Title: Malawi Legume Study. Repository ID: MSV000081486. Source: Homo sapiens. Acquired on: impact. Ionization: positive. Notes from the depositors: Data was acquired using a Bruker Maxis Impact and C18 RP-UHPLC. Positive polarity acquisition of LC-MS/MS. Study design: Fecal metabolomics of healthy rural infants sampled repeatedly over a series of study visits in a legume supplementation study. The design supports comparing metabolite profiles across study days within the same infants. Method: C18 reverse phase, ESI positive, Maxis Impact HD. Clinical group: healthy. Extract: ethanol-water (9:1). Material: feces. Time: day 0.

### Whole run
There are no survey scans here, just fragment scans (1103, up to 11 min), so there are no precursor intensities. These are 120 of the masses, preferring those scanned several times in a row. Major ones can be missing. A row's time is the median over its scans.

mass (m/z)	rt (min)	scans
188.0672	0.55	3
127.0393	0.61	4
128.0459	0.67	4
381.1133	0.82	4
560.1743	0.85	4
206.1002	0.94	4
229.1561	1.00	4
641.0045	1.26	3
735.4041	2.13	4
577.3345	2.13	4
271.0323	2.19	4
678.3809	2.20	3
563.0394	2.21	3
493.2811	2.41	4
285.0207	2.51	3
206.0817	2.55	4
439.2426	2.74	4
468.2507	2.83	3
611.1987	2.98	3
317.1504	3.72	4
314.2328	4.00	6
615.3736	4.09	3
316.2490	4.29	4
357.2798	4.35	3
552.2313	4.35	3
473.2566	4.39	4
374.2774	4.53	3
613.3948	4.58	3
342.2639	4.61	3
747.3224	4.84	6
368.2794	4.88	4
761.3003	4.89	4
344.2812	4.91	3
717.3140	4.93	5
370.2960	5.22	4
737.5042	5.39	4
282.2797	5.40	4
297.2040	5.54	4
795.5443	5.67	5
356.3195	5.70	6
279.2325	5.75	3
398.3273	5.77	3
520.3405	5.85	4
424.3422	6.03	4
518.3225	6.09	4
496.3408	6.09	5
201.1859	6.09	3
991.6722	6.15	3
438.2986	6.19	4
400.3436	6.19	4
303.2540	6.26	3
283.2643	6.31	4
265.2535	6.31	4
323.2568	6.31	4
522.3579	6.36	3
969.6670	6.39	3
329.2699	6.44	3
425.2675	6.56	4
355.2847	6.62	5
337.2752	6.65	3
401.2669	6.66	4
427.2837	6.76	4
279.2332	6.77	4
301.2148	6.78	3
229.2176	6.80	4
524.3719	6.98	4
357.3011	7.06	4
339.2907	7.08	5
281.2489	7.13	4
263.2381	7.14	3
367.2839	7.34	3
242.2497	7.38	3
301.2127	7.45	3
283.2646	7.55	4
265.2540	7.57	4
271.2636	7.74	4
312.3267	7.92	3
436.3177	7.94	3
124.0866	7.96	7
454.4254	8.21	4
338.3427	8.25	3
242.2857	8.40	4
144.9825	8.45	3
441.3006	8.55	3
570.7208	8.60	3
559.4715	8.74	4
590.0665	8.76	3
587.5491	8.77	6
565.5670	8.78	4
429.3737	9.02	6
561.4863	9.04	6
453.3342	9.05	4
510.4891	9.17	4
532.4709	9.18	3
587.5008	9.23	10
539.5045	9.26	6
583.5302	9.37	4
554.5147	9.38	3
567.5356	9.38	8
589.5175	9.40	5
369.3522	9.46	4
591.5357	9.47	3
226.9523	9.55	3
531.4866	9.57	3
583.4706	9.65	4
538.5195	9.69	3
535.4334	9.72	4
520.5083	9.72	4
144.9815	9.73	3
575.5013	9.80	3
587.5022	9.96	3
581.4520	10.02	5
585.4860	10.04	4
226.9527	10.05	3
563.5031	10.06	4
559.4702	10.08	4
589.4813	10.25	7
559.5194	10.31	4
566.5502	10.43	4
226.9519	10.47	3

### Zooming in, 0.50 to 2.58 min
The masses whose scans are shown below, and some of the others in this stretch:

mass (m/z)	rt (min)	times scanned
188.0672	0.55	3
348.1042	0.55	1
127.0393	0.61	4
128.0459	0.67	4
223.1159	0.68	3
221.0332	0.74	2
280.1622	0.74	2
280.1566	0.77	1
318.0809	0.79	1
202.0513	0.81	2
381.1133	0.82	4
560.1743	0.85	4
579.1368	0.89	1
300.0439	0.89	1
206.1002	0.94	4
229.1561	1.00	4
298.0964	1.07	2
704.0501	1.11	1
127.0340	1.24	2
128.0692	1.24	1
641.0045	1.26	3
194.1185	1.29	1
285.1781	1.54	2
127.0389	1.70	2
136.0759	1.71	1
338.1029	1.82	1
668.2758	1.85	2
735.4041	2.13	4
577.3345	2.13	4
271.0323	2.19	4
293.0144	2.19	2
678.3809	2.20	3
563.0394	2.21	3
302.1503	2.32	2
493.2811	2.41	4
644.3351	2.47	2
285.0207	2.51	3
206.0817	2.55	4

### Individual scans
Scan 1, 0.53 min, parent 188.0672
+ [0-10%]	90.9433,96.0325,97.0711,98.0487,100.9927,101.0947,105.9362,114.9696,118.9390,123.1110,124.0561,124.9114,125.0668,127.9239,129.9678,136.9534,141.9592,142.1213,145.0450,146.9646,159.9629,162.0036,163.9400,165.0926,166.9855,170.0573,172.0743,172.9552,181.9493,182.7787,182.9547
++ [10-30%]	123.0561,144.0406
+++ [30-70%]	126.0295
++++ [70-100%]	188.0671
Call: Likely formula C6H9N3O4 ([M+H]+, ion C6H10N3O4+). This scan alone may not settle the call.
Chance of each structure for C6H9N3O4 [M+H]+:
  0.37 Hydroxymetronidazole, O=[N+]([O-])c1cnc(CO)n1CCO
  0.03 2-hydroxy-5-(2-hydroxyethoxy)-3-imino-1H-pyridazin-6-one, N=c1cc(OCCO)c(=O)[nH]n1O
  0.60 none of these

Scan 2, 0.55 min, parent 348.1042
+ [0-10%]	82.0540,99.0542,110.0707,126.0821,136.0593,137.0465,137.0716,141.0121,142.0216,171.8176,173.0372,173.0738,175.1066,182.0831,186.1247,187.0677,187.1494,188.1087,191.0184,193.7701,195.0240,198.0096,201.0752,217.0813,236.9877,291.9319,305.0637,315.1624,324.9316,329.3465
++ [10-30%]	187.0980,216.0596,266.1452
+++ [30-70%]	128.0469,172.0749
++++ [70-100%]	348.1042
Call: Likely formula C12H17N3O9 ([M+H]+, ion C12H18N3O9+).
Chance of each structure for C12H17N3O9 [M+H]+:
  0.43 Cc1ncc([N+](=O)[O-])n1CCOC1OC(C(=O)O)C(O)C(O)C1O
  0.04 Cc1nc([N+](=O)[O-])cn1CCOC1OC(C(=O)O)C(O)C(O)C1O (in silico)
  0.53 none of these

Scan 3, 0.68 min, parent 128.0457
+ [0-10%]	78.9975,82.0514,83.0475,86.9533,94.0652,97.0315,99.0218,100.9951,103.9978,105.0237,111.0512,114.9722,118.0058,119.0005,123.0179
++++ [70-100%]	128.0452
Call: Tentative composition C4H6N3O2+. This scan alone may not settle the call.

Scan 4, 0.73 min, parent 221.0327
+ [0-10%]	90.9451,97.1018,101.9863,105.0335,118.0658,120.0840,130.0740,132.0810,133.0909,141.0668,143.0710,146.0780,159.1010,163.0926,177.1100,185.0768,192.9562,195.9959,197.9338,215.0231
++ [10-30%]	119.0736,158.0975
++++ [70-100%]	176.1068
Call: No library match. No formula scored well.

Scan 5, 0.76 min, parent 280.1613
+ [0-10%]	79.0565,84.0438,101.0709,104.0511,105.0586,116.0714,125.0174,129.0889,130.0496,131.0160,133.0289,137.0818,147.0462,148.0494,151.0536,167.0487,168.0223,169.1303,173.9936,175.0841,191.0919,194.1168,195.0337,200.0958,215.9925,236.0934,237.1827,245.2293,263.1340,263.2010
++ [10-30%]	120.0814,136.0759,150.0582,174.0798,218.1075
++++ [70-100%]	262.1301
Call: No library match. No formula scored well.

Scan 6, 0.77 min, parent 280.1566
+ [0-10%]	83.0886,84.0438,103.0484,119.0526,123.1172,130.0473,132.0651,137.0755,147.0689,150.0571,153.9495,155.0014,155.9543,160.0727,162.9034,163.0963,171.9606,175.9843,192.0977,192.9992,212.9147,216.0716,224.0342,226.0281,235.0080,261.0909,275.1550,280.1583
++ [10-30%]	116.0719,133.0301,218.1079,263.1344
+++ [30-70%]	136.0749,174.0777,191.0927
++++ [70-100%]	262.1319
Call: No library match. No formula scored well. Small ions: 132.0651 C5H10NO3+, 123.1172 C9H15+, 116.0719 C5H10NO2+.

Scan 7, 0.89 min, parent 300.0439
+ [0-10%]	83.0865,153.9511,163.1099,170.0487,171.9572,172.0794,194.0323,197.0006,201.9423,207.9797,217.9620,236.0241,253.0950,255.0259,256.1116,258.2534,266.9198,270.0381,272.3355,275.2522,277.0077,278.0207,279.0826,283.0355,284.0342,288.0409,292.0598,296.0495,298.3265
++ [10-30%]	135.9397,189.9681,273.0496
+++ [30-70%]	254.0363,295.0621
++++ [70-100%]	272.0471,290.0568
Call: Tentative composition C16H11ClNO3+. Much of the strong signal is not assigned to this ion.

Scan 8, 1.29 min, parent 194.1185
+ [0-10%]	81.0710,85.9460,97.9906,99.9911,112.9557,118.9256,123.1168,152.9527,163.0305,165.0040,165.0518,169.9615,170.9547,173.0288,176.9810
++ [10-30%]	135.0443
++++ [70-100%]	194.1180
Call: Tentative composition C11H16NO2+.

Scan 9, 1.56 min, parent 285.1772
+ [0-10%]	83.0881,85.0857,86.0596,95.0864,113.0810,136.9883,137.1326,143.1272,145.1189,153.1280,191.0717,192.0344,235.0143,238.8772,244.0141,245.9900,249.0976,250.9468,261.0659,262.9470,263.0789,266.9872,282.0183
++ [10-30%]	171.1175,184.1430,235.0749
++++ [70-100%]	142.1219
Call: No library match. No formula scored well. Small ions: 86.0596 C4H8NO+.

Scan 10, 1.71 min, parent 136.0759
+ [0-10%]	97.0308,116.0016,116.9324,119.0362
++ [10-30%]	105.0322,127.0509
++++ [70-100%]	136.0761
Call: Tentative composition C8H10NO+.

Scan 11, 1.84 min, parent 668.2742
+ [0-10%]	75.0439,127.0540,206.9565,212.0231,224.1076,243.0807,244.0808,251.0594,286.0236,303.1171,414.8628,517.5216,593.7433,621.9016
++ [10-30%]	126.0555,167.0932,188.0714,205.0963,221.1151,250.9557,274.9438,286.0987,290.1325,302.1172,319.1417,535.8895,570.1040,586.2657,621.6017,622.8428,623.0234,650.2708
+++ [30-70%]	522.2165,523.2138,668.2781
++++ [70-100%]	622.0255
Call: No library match. No formula scored well. Mass differences fit C6H10O4 to 522.2165. Small ions: 75.0439 C3H7O2+.

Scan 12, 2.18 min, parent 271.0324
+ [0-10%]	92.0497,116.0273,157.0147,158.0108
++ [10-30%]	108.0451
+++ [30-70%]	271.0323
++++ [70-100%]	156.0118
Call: [M+H]+, C9H10N4O2S2, Cc1nnc(NS(=O)(=O)c2ccc(N)cc2)s1, sulfamethizole [level 2]. (Benzenoids > Benzene and substituted derivatives)

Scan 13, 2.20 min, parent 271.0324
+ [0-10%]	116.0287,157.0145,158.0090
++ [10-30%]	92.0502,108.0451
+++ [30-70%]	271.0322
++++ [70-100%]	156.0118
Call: Level 2: sulfamethizole | C9H10N4O2S2 | [M+H]+ | c1(N)ccc(S(=O)(=O)Nc2nnc(C)s2)cc1. Belongs to Benzenoids > Benzene and substituted derivatives.

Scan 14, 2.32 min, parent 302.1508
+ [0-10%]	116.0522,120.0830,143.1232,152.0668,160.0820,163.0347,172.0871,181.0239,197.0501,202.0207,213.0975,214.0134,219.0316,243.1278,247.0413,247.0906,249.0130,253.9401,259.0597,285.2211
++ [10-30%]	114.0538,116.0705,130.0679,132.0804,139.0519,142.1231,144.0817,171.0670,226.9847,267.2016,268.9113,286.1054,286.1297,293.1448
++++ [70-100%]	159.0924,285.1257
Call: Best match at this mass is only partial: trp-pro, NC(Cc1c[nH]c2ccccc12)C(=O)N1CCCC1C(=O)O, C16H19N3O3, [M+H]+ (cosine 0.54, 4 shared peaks). Candidate ion formulas, none certain: C16H20N3O3+, score 0.95. Top candidate: [M+H]+ of C16H19N3O3. Mass differences fit NH3 to 285.1257. Small ions: 172.0871 C10H10N3+, 159.0924 C10H11N2+, 144.0817 C10H10N+, 116.0705 C5H10NO2+. Commonly read as 159.0924 (tryptophan immonium), though other structures fit.

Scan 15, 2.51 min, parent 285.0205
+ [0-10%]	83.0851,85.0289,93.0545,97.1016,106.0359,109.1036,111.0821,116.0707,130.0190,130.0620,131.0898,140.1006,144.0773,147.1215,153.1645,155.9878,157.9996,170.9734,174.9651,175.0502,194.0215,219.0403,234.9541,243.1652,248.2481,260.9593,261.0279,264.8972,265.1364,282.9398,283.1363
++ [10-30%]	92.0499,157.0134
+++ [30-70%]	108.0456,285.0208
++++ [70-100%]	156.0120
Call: [M+H]+ of C10H9ClN4O2S, probably Sulfachloropyridazine, Nc1ccc(S(=O)(=O)Nc2ccc(Cl)nn2)cc1. Class: Benzene and substituted derivatives.
Chance of each structure for C10H9ClN4O2S [M+H]+:
  0.86 Sulfachloropyridazine, Nc1ccc(S(=O)(=O)Nc2ccc(Cl)nn2)cc1
  0.04 Sulfaclozine, Nc1ccc(S(=O)(=O)Nc2cncc(Cl)n2)cc1
  0.10 none of these

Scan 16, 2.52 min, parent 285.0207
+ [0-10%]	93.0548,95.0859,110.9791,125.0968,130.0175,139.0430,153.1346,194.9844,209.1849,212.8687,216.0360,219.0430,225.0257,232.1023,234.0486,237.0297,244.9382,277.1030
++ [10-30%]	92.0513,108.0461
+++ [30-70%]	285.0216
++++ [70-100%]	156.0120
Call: C10H9ClN4O2S, [M+H]+: Sulfachloropyridazine or an isomer (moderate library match). Nc1ccc(S(=O)(=O)Nc2ccc(Cl)nn2)cc1. Class: Benzene and substituted derivatives.

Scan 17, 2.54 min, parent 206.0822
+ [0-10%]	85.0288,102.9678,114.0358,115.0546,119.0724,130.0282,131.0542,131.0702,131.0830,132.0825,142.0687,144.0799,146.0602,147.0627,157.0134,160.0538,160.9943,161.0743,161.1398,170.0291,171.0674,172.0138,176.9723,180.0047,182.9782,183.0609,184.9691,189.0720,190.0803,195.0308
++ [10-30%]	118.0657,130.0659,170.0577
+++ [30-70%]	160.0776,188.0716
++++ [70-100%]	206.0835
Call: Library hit: Indolelactic acid; C11H11NO3; [M+H]+; O=C(O)C(O)Cc1c[nH]c2ccccc12. (Organoheterocyclic compounds / Indoles and derivatives)

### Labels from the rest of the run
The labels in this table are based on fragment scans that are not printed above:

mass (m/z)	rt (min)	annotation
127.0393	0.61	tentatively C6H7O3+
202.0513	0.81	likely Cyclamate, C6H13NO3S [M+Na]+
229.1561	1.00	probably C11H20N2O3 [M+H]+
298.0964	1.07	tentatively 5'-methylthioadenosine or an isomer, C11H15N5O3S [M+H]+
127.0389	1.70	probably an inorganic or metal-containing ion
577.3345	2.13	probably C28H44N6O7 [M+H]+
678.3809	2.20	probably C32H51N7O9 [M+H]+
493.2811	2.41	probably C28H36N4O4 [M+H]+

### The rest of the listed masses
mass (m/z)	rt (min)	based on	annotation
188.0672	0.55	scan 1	probably C6H9N3O4 [M+H]+
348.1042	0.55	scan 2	probably C12H17N3O9 [M+H]+
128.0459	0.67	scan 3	tentatively C4H6N3O2+
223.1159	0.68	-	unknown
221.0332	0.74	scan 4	unknown
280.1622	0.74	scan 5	unknown
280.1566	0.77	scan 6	unknown
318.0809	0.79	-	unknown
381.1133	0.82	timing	probably [2M+Na]+ of the molecule that gives 202.0513 (likely Cyclamate)
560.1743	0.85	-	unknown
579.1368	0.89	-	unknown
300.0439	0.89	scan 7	tentatively C16H11ClNO3+ (the spectrum may be mixed)
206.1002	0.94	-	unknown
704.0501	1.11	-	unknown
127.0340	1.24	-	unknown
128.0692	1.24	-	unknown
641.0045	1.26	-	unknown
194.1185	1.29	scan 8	tentatively C11H16NO2+
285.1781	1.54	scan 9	unknown
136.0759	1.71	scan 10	tentatively C8H10NO+
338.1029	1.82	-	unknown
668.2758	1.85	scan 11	unknown
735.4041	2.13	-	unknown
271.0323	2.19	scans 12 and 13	putatively sulfamethizole, C9H10N4O2S2 [M+H]+, often an added standard
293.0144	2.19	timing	probably [M+Na]+ of the molecule that gives 271.0323 (putatively sulfamethizole), often an added standard
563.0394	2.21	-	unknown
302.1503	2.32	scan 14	unknown
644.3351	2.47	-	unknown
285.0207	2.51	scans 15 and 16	likely Sulfachloropyridazine, C10H9ClN4O2S [M+H]+, often an added standard
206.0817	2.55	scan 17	putatively Indolelactic acid, C11H11NO3 [M+H]+

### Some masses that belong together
- At 0.81 min, 2 masses probably come from one molecule, likely Cyclamate (C6H13NO3S): 202.0513 [M+Na]+ and 381.1133 [2M+Na]+.
- At 2.19 min, 2 masses probably come from one molecule, putatively sulfamethizole (C9H10N4O2S2), often an added standard: 271.0323 [M+H]+ and 293.0144 [M+Na]+.